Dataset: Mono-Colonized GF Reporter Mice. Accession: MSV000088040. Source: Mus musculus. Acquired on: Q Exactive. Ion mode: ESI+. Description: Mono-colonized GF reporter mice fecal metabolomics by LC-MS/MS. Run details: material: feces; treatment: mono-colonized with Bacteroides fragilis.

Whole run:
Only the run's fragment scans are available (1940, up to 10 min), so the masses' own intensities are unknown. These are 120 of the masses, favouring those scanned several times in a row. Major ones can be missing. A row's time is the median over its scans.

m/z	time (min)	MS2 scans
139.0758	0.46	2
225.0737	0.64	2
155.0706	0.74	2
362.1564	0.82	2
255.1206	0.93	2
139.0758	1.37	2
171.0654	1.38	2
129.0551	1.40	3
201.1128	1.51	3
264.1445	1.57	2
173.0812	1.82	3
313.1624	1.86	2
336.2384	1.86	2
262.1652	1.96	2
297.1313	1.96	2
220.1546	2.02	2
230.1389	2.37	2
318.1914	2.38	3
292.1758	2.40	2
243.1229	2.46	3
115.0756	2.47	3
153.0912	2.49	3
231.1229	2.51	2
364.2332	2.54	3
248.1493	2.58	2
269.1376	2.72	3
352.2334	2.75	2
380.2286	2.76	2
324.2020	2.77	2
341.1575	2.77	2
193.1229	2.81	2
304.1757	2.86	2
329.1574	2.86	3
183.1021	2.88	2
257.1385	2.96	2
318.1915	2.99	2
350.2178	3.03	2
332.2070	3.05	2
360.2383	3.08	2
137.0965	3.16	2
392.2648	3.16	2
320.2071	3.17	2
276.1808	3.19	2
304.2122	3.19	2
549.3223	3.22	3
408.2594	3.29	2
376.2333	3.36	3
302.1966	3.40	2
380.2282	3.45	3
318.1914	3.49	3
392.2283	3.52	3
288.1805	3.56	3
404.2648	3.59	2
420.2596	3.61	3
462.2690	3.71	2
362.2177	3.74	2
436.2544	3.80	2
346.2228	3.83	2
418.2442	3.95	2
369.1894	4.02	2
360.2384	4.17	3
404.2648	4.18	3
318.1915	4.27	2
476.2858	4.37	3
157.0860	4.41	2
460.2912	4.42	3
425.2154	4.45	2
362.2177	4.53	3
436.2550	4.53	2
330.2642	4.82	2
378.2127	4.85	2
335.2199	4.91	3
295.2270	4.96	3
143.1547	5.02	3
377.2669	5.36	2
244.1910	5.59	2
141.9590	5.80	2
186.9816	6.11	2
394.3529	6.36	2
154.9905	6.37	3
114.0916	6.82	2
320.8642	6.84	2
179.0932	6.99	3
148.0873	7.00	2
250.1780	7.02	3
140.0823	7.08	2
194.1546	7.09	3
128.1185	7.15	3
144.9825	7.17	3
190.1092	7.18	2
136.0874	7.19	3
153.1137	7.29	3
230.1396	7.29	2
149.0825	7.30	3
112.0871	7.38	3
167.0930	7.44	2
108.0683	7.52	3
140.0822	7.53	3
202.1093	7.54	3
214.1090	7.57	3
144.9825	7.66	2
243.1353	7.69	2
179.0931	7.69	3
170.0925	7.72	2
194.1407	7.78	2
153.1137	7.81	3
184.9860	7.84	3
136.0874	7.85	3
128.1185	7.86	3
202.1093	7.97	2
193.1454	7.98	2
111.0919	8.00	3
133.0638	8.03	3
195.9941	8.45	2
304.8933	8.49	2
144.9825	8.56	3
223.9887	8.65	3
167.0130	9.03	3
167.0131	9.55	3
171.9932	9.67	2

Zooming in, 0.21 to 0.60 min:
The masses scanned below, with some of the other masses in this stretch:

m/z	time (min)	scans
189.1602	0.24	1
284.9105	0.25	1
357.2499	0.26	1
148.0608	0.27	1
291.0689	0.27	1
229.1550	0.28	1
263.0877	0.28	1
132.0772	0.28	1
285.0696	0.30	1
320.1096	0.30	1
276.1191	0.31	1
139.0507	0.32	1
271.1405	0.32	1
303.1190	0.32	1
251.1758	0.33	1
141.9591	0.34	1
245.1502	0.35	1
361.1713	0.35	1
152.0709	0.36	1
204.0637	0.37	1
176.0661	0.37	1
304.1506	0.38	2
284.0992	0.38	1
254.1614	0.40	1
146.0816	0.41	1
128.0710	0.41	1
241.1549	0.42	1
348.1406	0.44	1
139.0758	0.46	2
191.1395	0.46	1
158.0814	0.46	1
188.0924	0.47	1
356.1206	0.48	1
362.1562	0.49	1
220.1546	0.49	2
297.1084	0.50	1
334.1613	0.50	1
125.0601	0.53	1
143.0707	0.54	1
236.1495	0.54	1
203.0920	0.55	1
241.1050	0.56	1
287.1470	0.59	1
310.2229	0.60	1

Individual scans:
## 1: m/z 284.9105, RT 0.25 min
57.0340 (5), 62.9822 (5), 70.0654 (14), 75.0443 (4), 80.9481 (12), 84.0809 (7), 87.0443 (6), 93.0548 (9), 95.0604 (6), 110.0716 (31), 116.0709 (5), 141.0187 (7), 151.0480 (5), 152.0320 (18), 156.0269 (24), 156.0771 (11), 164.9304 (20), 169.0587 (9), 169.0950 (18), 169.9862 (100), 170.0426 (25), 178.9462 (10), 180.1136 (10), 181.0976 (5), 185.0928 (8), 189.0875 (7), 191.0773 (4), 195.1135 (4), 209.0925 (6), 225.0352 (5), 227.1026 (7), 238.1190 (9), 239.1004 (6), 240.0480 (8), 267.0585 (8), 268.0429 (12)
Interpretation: Low-mass fragments fit 84.0809 C5H10N+, 70.0654 C4H8N+, 57.0340 C3H5O+.

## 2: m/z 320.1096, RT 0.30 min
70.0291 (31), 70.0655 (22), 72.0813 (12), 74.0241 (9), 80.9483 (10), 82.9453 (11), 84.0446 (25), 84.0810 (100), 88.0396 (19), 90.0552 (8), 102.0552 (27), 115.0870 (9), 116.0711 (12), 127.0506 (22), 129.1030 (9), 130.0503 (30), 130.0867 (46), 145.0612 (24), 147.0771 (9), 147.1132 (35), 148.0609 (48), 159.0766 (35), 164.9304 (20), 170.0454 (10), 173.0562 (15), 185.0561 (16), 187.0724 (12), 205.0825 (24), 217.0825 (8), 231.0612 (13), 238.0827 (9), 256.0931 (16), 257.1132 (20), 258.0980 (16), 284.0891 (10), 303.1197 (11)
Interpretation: Likely formula C11H17N3O8 ([M+H]+, ion C11H18N3O8+). Estimated probability 0.98.
Candidates for C11H17N3O8 [M+H]+, with the chance of each:
- 0.26 Asp-Gly-Glu, NC(CC(=O)O)C(=O)NCC(=O)NC(CCC(=O)O)C(=O)O
- 0.74 something else
Peaks:
- 70.0291 C3H4NO+
- 70.0655 C4H8N+
- 72.0813 C4H10N+
- 74.0241 C2H4NO2+
- 84.0446 C4H6NO+
- 84.0810 C5H10N+
- 88.0396 C3H6NO2+
- 90.0552 C3H8NO2+
- 102.0552 C4H8NO2+
- 115.0870 C5H11N2O+
- 116.0711 C5H10NO2+
- 127.0506 C5H7N2O2+ (loss of C6H11NO6)
- 129.1030 C6H13N2O+ (loss of C5H5NO7)
- 130.0503 C5H8NO3+ (loss of C6H10N2O5)
- 130.0867 C6H12NO2+ (loss of C5H6N2O6)
- 145.0612 C5H9N2O3+ (loss of C6H9NO5)
- 147.0771 C5H11N2O3+ (loss of C6H7NO5)
- 147.1132 C6H15N2O2+ (loss of C5H3NO6)
- 148.0609 C5H10NO4+ (loss of C6H8N2O4)
- 159.0766 C6H11N2O3+ (loss of C5H7NO5)
- 170.0454 C7H8NO4+ (loss of C4H10N2O4)
- 173.0562 C6H9N2O4+ (loss of C5H9NO4)
- 185.0561 C7H9N2O4+ (loss of C4H9NO4)
- 187.0724 C7H11N2O4+ (loss of C4H7NO4)
- 205.0825 C7H13N2O5+ (loss of C4H5NO3)
- 217.0825 C8H13N2O5+ (loss of C3H5NO3)
- 231.0612 C8H11N2O6+ (loss of C3H7NO2)
- 238.0827 C10H12N3O4+
- 256.0931 C10H14N3O5+ (loss of CH2O2 + H2O)
- 284.0891 C11H14N3O6+ (loss of 2 H2O)

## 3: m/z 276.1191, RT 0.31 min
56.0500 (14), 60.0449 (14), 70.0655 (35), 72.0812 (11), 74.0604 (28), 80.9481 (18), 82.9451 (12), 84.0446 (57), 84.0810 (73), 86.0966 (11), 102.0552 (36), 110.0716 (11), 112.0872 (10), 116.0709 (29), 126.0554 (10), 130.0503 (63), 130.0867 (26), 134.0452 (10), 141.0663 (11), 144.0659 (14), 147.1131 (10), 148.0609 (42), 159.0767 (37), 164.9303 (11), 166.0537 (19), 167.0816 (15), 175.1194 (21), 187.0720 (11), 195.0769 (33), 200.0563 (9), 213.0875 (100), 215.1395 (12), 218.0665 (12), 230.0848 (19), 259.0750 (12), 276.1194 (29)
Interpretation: The ion is C10H18N3O6+. Estimated probability 0.99.
Peaks:
- 56.0500 C3H6N+
- 60.0449 C2H6NO+
- 70.0655 C4H8N+
- 72.0812 C4H10N+
- 74.0604 C3H8NO+
- 84.0446 C4H6NO+ (loss of C6H12N2O5)
- 84.0810 C5H10N+ (loss of C5H8N2O6)
- 86.0966 C5H12N+ (loss of C5H6N2O6)
- 102.0552 C4H8NO2+ (loss of C6H10N2O4)
- 110.0716 C5H8N3+ (loss of C5H10O6)
- 112.0872 C5H10N3+ (loss of C5H8O6)
- 116.0709 C5H10NO2+ (loss of C5H8N2O4)
- 126.0554 C6H8NO2+ (loss of C4H10N2O4)
- 130.0503 C5H8NO3+ (loss of C5H10N2O3)
- 130.0867 C6H12NO2+ (loss of C4H6N2O4)
- 134.0452 C4H8NO4+ (loss of C6H10N2O2)
- 141.0663 C6H9N2O2+ (loss of C4H9NO4)
- 144.0659 C6H10NO3+ (loss of C4H8N2O3)
- 147.1131 C6H15N2O2+ (loss of C4H3NO4)
- 148.0609 C5H10NO4+ (loss of C5H8N2O2)
- 159.0767 C6H11N2O3+ (loss of C4H7NO3)
- 167.0816 C8H11N2O2+ (loss of C2H7NO4)
- 187.0720 C7H11N2O4+ (loss of C3H7NO2)
- 195.0769 C9H11N2O3+
- 200.0563 C8H10NO5+ (loss of C2H8N2O)
- 213.0875 C9H13N2O4+ (loss of CH5NO2)
- 218.0665 C8H12NO6+ (loss of C2H6N2)
- 276.1194 C10H18N3O6+ precursor

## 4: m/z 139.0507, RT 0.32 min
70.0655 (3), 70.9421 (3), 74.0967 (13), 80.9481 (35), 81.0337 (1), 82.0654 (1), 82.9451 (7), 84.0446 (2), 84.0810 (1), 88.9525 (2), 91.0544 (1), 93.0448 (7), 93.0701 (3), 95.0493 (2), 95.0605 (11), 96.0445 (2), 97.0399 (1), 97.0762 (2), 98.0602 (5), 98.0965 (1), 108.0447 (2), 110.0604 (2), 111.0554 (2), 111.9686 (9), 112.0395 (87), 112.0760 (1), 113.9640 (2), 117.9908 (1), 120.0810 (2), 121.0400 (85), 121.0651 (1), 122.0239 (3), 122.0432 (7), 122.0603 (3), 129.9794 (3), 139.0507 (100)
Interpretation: Likely formula C6H6N2O2 ([M+H]+, ion C6H7N2O2+). Estimated probability 0.97.
Candidates for C6H6N2O2 [M+H]+, with the chance of each:
- 0.09 2-aminonicotinic acid, Nc1ncccc1C(=O)O
- 0.08 Urocanic acid, O=C(O)C=Cc1cnc[nH]1
- 0.83 something else
Peaks:
- 93.0448 C5H5N2+ (loss of CH2O2)
- 95.0605 C5H7N2+ (loss of CO2)
- 112.0395 C5H6NO2+ (loss of HCN)
- 121.0400 C6H5N2O+ (loss of H2O)
- 139.0507 C6H7N2O2+ precursor

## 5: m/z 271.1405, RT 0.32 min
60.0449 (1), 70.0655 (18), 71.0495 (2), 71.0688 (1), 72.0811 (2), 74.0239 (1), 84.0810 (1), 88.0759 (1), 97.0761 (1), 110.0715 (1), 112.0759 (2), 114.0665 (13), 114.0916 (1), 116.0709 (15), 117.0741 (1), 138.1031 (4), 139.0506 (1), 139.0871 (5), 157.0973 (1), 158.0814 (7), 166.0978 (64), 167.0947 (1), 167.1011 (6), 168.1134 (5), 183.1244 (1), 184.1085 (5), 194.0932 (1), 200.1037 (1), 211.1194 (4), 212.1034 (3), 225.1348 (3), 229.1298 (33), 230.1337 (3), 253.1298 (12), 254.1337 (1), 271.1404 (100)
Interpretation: Likely formula C11H18N4O4 ([M+H]+, ion C11H19N4O4+). Estimated probability 0.98. Class: Carboxylic acids and derivatives.
Candidates for C11H18N4O4 [M+H]+, with the chance of each:
- 0.20 CC(=O)NC(CCCN=C1NC(=O)C(C)N1)C(=O)O (in silico)
- 0.80 something else
Peaks:
- 70.0655 C4H8N+
- 114.0665 C4H8N3O+ (loss of C7H11NO3)
- 116.0709 C5H10NO2+ (loss of C6H9N3O2)
- 138.1031 C7H12N3+ (loss of C4H7NO4)
- 139.0871 C7H11N2O+ (loss of C4H8N2O3)
- 158.0814 C7H12NO3+ (loss of C4H7N3O)
- 166.0978 C8H12N3O+ (loss of C3H7NO3)
- 168.1134 C8H14N3O+ (loss of C3H5NO3)
- 184.1085 C8H14N3O2+ (loss of C3H5NO2)
- 211.1194 C9H15N4O2+ (loss of C2H4O2)
- 225.1348 C10H17N4O2+ (loss of CH2O2)
- 229.1298 C9H17N4O3+ (loss of C2H2O)
- 253.1298 C11H17N4O3+ (loss of H2O)
- 271.1404 C11H19N4O4+ precursor

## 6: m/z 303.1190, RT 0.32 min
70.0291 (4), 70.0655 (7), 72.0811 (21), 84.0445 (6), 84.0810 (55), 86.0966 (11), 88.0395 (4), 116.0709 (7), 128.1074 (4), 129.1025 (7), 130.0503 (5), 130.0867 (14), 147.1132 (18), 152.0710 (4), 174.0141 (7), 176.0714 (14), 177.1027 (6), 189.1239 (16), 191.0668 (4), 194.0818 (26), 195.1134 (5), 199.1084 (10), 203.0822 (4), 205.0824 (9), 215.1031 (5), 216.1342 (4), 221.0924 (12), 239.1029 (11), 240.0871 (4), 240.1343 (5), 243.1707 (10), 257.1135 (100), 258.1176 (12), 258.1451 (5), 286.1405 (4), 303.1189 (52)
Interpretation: Likely formula C12H18N2O7 ([M+H]+, ion C12H19N2O7+). Estimated probability 0.83.
Peaks:
- 70.0291 C3H4NO+
- 70.0655 C4H8N+
- 72.0811 C4H10N+
- 84.0445 C4H6NO+
- 84.0810 C5H10N+
- 86.0966 C5H12N+
- 116.0709 C5H10NO2+ (loss of C7H9NO5)
- 129.1025 C6H13N2O+ (loss of C6H6O6)
- 130.0503 C5H8NO3+ (loss of C7H11NO4)
- 130.0867 C6H12NO2+ (loss of C6H7NO5)
- 147.1132 C6H15N2O2+ (loss of C6H4O5)
- 176.0714 C10H10NO2+
- 177.1027 C10H13N2O+ (loss of C2H6O6)
- 189.1239 C8H17N2O3+ (loss of C4H2O4)
- 191.0668 C6H11N2O5+ (loss of C6H8O2)
- 194.0818 C10H12NO3+ (loss of C2H7NO4)
- 195.1134 C10H15N2O2+ (loss of C2H4O5)
- 199.1084 C9H15N2O3+ (loss of C3H4O4)
- 205.0824 C7H13N2O5+ (loss of C5H6O2)
- 215.1031 C9H15N2O4+ (loss of C3H4O3)
- 221.0924 C11H13N2O3+
- 239.1029 C11H15N2O4+ (loss of CH2O2 + H2O)
- 257.1135 C11H17N2O5+ (loss of CH2O2)
- 303.1189 C12H19N2O7+ precursor

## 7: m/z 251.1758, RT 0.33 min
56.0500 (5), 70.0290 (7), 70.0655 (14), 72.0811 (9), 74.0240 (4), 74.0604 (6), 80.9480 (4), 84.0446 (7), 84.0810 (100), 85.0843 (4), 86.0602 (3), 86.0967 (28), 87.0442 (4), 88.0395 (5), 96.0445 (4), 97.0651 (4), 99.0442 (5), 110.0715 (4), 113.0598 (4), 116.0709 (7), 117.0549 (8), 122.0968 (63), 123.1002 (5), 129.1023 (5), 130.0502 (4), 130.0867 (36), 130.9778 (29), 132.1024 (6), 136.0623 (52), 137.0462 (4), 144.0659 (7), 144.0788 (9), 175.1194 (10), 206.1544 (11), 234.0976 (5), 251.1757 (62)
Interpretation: The ion is C14H23N2O2+. Estimated probability 1.00. Class: Carboxylic acids and derivatives.
Candidates, with the chance of each:
- 0.34 2-amino-6-(5-ethyl-2-methylpyridin-1-ium-1-yl)hexanoic acid, CCc1ccc(C)[n+](CCCCC(N)C(=O)O)c1 as [M]+
- 0.04 6-amino-2-(2-phenylethylamino)hexanoic acid, NCCCCC(NCCc1ccccc1)C(=O)O as [M+H]+
- 0.62 something else
Peaks:
- 56.0500 C3H6N+ (loss of C11H17NO2)
- 70.0290 C3H4NO+ (loss of C11H19NO)
- 70.0655 C4H8N+ (loss of C10H15NO2)
- 72.0811 C4H10N+ (loss of C10H13NO2)
- 74.0604 C3H8NO+ (loss of C11H15NO)
- 84.0446 C4H6NO+ (loss of C10H17NO)
- 84.0810 C5H10N+ (loss of C9H13NO2)
- 86.0967 C5H12N+ (loss of C9H11NO2)
- 87.0442 C4H7O2+ (loss of C10H16N2)
- 88.0395 C3H6NO2+ (loss of C11H17N)
- 99.0442 C5H7O2+ (loss of C9H16N2)
- 116.0709 C5H10NO2+ (loss of C9H13N)
- 122.0968 C8H12N+ (loss of C6H11NO2)
- 129.1023 C6H13N2O+ (loss of C8H10O)
- 130.0867 C6H12NO2+ (loss of C8H11N)
- 132.1024 C6H14NO2+ (loss of C8H9N)
- 206.1544 C13H20NO+ (loss of CH3NO)
- 251.1757 C14H23N2O2+ precursor

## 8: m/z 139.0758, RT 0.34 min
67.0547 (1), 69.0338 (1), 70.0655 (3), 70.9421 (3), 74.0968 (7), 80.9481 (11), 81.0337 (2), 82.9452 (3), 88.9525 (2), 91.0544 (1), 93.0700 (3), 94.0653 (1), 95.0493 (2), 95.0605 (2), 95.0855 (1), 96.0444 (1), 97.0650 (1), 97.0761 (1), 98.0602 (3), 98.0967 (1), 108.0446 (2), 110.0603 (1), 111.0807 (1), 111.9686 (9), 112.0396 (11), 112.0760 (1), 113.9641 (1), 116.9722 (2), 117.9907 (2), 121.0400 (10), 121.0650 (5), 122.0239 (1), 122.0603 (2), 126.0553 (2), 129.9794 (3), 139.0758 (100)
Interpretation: Neutral losses: H2O to 121.0650, CO to 111.0807, C2H2O to 97.0650, CH2O2 to 93.0700. Low-mass fragments fit 121.0650 C8H9O+, 111.0807 C7H11O+, 110.0603 C6H8NO+, 108.0446 C6H6NO+, 98.0602 C5H8NO+, 97.0761 C5H9N2+, 97.0650 C6H9O+, 96.0444 C5H6NO+, 95.0855 C7H11+, 95.0605 C5H7N2+, 95.0493 C6H7O+, 94.0653 C6H8N+, 93.0700 C7H9+, 91.0544 C7H7+, 81.0337 C5H5O+, 74.0968 C4H12N+, 70.0655 C4H8N+, 69.0338 C4H5O+, 67.0547 C5H7+.

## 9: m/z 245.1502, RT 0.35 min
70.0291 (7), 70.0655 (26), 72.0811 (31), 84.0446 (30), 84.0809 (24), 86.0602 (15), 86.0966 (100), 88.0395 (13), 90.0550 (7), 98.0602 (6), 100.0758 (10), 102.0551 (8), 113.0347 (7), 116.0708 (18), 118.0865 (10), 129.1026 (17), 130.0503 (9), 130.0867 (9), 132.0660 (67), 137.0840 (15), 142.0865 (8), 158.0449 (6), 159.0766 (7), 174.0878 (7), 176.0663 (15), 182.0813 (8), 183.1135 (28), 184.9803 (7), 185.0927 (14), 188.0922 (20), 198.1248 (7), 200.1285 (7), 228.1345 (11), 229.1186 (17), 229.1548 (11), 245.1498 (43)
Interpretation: Likely formula C11H20N2O4 ([M+H]+, ion C11H21N2O4+). Estimated probability 0.97. Class: Carboxylic acids and derivatives.
Candidates for C11H20N2O4 [M+H]+, with the chance of each:
- 0.06 CC(C)CC(N)C(=O)N1CC(O)CC1C(=O)O
- 0.04 isoleucyl-hydroxyproline, CCC(C)C(N)C(=O)N1CC(O)CC1C(=O)O
- 0.90 something else
Peaks:
- 70.0291 C3H4NO+ (loss of C8H17NO3)
- 70.0655 C4H8N+ (loss of C7H13NO4)
- 72.0811 C4H10N+ (loss of C7H11NO4)
- 84.0446 C4H6NO+ (loss of C7H15NO3)
- 84.0809 C5H10N+ (loss of C6H11NO4)
- 86.0602 C4H8NO+ (loss of C7H13NO3)
- 86.0966 C5H12N+ (loss of C6H9NO4)
- 88.0395 C3H6NO2+ (loss of C8H15NO2)
- 90.0550 C3H8NO2+ (loss of C8H13NO2)
- 98.0602 C5H8NO+ (loss of C6H13NO3)
- 100.0758 C5H10NO+ (loss of C6H11NO3)
- 102.0551 C4H8NO2+ (loss of C7H13NO2)
- 113.0347 C4H5N2O2+ (loss of C7H16O2)
- 116.0708 C5H10NO2+ (loss of C6H11NO2)
- 118.0865 C5H12NO2+ (loss of C6H9NO2)
- 129.1026 C6H13N2O+ (loss of C5H8O3)
- 130.0503 C5H8NO3+ (loss of C6H13NO)
- 130.0867 C6H12NO2+ (loss of C5H9NO2)
- 132.0660 C5H10NO3+ (loss of C6H11NO)
- 137.0840 C8H11NO+•
- 142.0865 C7H12NO2+ (loss of C4H9NO2)
- 158.0449 C6H8NO4+ (loss of C5H13N)
- 159.0766 C6H11N2O3+ (loss of C5H10O)
- 182.0813 C9H12NO3+
- 183.1135 C9H15N2O2+ (loss of C2H6O2)
- 185.0927 C8H13N2O3+ (loss of C3H8O)
- 188.0922 C8H14NO4+ (loss of C3H7N)
- 200.1285 C10H18NO3+ (loss of CH3NO)
- 229.1186 C10H17N2O4+ (loss of CH4)
- 245.1498 C11H21N2O4+ precursor

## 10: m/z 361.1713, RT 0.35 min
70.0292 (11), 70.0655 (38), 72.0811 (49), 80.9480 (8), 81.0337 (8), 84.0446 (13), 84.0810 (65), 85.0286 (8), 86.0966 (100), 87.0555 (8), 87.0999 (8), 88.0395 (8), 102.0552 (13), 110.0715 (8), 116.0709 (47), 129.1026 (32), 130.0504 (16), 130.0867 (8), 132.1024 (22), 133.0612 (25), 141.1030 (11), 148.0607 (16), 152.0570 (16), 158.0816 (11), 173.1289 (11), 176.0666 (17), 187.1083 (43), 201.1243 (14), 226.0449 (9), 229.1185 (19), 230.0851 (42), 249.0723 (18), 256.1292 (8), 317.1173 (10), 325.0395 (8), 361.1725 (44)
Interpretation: Likely formula C14H24N4O7 ([M+H]+, ion C14H25N4O7+). Estimated probability 0.96. Class: Polypeptides.
Peaks:
- 70.0292 C3H4NO+
- 70.0655 C4H8N+
- 72.0811 C4H10N+
- 81.0337 C5H5O+
- 84.0446 C4H6NO+
- 84.0810 C5H10N+
- 85.0286 C4H5O2+
- 86.0966 C5H12N+
- 87.0555 C3H7N2O+
- 88.0395 C3H6NO2+
- 102.0552 C4H8NO2+
- 110.0715 C5H8N3+
- 116.0709 C5H10NO2+
- 129.1026 C6H13N2O+
- 130.0504 C5H8NO3+
- 130.0867 C6H12NO2+
- 132.1024 C6H14NO2+
- 133.0612 C4H9N2O3+
- 141.1030 C7H13N2O+
- 148.0607 C5H10NO4+
- 158.0816 C7H12NO3+
- 173.1289 C8H17N2O2+ (loss of C6H8N2O5)
- 176.0666 C5H10N3O4+ (loss of C9H15NO3)
- 187.1083 C8H15N2O3+ (loss of C6H10N2O4)
- 201.1243 C9H17N2O3+ (loss of C5H8N2O4)
- 229.1185 C10H17N2O4+ (loss of C4H8N2O3)
- 249.0723 C8H13N2O7+ (loss of C6H12N2)
- 256.1292 C11H18N3O4+ (loss of C3H7NO3)
- 361.1725 C14H25N4O7+ precursor

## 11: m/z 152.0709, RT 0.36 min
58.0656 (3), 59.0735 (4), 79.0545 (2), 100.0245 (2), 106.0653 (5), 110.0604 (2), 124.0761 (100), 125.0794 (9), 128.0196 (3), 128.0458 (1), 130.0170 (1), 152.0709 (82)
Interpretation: Likely formula C8H9NO2 ([M+H]+, ion C8H10NO2+). Estimated probability 0.95. Class: Pyridines and derivatives.
Peaks:
- 106.0653 C7H8N+ (loss of CH2O2)
- 124.0761 C7H10NO+ (loss of CO)
- 152.0709 C8H10NO2+ precursor

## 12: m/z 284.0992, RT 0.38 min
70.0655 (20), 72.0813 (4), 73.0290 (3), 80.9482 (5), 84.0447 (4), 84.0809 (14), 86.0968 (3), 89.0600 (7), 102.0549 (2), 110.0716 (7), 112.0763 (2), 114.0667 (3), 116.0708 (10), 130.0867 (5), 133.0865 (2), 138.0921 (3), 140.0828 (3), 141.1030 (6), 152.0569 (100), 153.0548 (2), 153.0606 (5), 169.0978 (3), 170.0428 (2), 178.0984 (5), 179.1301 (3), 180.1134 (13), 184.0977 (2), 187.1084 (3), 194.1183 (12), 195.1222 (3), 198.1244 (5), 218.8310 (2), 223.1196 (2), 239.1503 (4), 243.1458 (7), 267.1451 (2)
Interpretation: Likely formula C10H13N5O5 ([M+H]+, ion C10H14N5O5+). Estimated probability 1.00.
Candidates for C10H13N5O5 [M+H]+, with the chance of each:
- 0.16 Guanosine, Nc1nc2c(ncn2C2OC(CO)C(O)C2O)c(=O)[nH]1
- 0.07 Crotonoside, Nc1nc(O)nc2c1ncn2C1OC(CO)C(O)C1O
- 0.03 9-pentofuranosyl-9H-purin-6-amine 1-oxide, N=c1c2ncn(C3OC(CO)C(O)C3O)c2ncn1O
- 0.74 something else
Peaks:
- 70.0655 C4H8N+
- 84.0809 C5H10N+
- 89.0600 C4H9O2+ (loss of C6H5N5O3)
- 110.0716 C5H8N3+ (loss of C5H6N2O5)
- 116.0708 C5H10NO2+ (loss of C5H4N4O3)
- 130.0867 C6H12NO2+ (loss of C4H2N4O3)
- 141.1030 C7H13N2O+ (loss of C3HN3O4)
- 152.0569 C5H6N5O+ (loss of C5H8O4)
- 178.0984 C9H12N3O+ (loss of CH2N2O4)
- 180.1134 C9H14N3O+ (loss of CN2O4)

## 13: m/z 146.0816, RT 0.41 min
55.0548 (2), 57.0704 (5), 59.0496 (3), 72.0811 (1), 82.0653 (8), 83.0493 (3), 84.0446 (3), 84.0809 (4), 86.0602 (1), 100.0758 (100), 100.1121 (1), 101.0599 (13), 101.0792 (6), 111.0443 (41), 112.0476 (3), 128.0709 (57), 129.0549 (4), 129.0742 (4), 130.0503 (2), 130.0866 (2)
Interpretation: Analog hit: adipic acid | O=C(O)CCCCC(=O)O | [M+H]+ | delta -0.9840 | +HN -O. Likely C6H11NO3, observed as [M+H]+. Suggests O replaced by NH (such as acid to amide). Treat the relationship as a lead only.
Peaks:
- 55.0548 C4H7+ (loss of C2H5NO3)
- 59.0496 C3H7O+ (loss of C3H5NO2)
- 72.0811 C4H10N+ (loss of C2H2O3)
- 82.0653 C5H8N+ (loss of CH2O2 + H2O)
- 83.0493 C5H7O+ (loss of CH5NO2)
- 84.0446 C4H6NO+ (loss of C2H6O2)
- 86.0602 C4H8NO+ (loss of C2H4O2)
- 100.0758 C5H10NO+ (loss of CH2O2)
- 101.0599 C5H9O2+ (loss of CH3NO)
- 111.0443 C6H7O2+ (loss of H2O + NH3)
- 128.0709 C6H10NO2+ (loss of H2O)
- 129.0549 C6H9O3+ (loss of NH3)

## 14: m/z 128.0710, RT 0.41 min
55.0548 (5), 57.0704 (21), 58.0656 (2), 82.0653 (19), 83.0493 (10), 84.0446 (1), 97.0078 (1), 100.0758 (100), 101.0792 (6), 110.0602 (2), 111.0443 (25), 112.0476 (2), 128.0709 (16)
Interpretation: Comes out with scan 13, and the two masses fit one molecule, C6H11NO3, as [M+H]+ there and [M+H-H2O]+ here. So this ion is probably C6H10NO2+.
Peaks:
- 55.0548 C4H7+ (loss of C2H3NO2)
- 57.0704 C4H9+ (loss of C2HNO2)
- 82.0653 C5H8N+ (loss of CH2O2)
- 83.0493 C5H7O+ (loss of CH3NO)
- 100.0758 C5H10NO+ (loss of CO)
- 111.0443 C6H7O2+ (loss of NH3)
- 128.0709 C6H10NO2+ precursor

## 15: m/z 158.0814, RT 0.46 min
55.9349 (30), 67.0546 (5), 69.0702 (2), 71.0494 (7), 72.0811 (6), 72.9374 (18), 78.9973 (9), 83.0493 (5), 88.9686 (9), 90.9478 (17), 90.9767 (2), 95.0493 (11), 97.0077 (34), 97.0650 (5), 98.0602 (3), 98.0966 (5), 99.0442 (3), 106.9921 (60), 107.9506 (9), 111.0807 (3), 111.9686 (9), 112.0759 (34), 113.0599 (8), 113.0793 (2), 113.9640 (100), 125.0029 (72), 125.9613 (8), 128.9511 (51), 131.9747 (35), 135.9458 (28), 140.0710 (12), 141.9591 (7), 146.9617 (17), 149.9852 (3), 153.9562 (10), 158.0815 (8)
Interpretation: Likely formula C7H11NO3 ([M+H]+, ion C7H12NO3+). Much of the strong signal is not assigned to this ion.

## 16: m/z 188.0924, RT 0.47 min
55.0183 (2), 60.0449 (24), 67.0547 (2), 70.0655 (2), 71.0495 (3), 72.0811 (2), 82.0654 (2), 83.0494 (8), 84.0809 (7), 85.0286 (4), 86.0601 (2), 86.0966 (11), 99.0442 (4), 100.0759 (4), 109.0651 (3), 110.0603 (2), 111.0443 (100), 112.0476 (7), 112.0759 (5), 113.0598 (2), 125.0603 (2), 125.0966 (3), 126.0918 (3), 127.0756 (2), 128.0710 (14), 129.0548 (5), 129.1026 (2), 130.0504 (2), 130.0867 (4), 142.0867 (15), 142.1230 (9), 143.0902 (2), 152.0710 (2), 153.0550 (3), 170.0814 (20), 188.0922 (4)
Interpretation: The ion is C8H14NO4+. Estimated probability 0.99.
Peaks:
- 60.0449 C2H6NO+ (loss of C6H8O3)
- 83.0494 C5H7O+ (loss of C3H7NO3)
- 84.0809 C5H10N+ (loss of C3H4O4)
- 85.0286 C4H5O2+ (loss of C4H9NO2)
- 86.0966 C5H12N+ (loss of C3H2O4)
- 100.0759 C5H10NO+ (loss of C3H4O3)
- 111.0443 C6H7O2+ (loss of C2H7NO2)
- 112.0759 C6H10NO+ (loss of C2H4O3)
- 128.0710 C6H10NO2+ (loss of C2H4O2)
- 129.0548 C6H9O3+ (loss of C2H5NO)
- 142.0867 C7H12NO2+ (loss of CH2O2)
- 170.0814 C8H12NO3+ (loss of H2O)
- 188.0922 C8H14NO4+ precursor

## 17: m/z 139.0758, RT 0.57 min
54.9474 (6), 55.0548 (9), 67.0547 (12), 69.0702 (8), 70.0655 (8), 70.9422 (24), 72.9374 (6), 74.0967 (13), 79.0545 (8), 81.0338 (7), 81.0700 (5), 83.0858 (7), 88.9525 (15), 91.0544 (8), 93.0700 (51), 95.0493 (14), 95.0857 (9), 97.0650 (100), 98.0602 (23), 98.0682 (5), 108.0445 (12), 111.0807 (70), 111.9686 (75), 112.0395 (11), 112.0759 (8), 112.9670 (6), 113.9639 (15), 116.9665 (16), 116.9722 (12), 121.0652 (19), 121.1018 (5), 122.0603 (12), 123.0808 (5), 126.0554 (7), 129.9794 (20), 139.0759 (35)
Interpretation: The ion is C8H11O2+. Estimated probability 0.93.
Peaks:
- 55.0548 C4H7+ (loss of C4H4O2)
- 67.0547 C5H7+ (loss of C3H4O2)
- 69.0702 C5H9+ (loss of C3H2O2)
- 79.0545 C6H7+ (loss of C2H4O2)
- 81.0338 C5H5O+ (loss of C3H6O)
- 81.0700 C6H9+ (loss of C2H2O2)
- 83.0858 C6H11+ (loss of C2O2)
- 91.0544 C7H7+ (loss of CH4O2)
- 93.0700 C7H9+ (loss of CH2O2)
- 95.0493 C6H7O+ (loss of C2H4O)
- 95.0857 C7H11+ (loss of CO2)
- 97.0650 C6H9O+ (loss of C2H2O)
- 111.0807 C7H11O+ (loss of CO)
- 121.0652 C8H9O+ (loss of H2O)
- 139.0759 C8H11O2+ precursor

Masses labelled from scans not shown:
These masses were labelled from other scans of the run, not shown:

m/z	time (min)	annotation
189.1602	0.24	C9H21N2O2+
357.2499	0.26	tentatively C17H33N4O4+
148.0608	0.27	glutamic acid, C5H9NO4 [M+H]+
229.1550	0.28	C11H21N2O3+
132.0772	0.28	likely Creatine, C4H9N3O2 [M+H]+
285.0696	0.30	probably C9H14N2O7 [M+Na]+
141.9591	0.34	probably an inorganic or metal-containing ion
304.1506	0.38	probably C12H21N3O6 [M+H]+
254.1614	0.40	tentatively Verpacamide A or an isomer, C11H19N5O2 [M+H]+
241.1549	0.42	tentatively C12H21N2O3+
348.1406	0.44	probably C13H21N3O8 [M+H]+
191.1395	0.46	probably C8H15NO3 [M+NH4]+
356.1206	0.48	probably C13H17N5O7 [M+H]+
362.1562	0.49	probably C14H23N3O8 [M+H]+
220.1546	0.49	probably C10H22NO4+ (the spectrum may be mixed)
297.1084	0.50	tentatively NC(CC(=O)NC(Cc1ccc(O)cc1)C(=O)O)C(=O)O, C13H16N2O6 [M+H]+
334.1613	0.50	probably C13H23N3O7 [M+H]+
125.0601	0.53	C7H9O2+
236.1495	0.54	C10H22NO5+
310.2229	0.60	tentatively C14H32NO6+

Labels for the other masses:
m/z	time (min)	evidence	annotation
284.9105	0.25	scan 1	no label
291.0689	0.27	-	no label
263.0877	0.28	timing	probably [M+H]+ of the molecule that gives 285.0696 (C9H14N2O7)
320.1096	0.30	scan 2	probably C11H17N3O8 [M+H]+
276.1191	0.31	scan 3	C10H18N3O6+
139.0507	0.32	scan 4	probably C6H6N2O2 [M+H]+
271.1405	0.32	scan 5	probably C11H18N4O4 [M+H]+
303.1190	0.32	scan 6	probably C12H18N2O7 [M+H]+
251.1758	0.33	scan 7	C14H23N2O2+
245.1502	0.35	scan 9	probably C11H20N2O4 [M+H]+
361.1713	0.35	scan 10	probably C14H24N4O7 [M+H]+
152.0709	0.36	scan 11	probably C8H9NO2 [M+H]+
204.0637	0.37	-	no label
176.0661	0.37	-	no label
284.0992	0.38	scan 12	probably C10H13N5O5 [M+H]+
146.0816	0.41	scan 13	probably C6H11NO3 [M+H]+
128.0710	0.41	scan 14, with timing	probably [M+H-H2O]+ of the molecule that gives 146.0816 (C6H11NO3)
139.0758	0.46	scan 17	C8H11O2+
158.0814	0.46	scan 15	probably C7H11NO3 [M+H]+ (the spectrum may be mixed)
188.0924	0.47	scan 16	C8H14NO4+
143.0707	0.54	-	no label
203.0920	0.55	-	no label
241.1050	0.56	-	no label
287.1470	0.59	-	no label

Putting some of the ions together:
- At 0.30 min, 2 masses probably come from one molecule, C9H14N2O7: 285.0696 [M+Na]+ and 263.0877 [M+H]+.
- At 0.41 min, 2 masses probably come from one molecule, C6H11NO3: 146.0816 [M+H]+ and 128.0710 [M+H-H2O]+.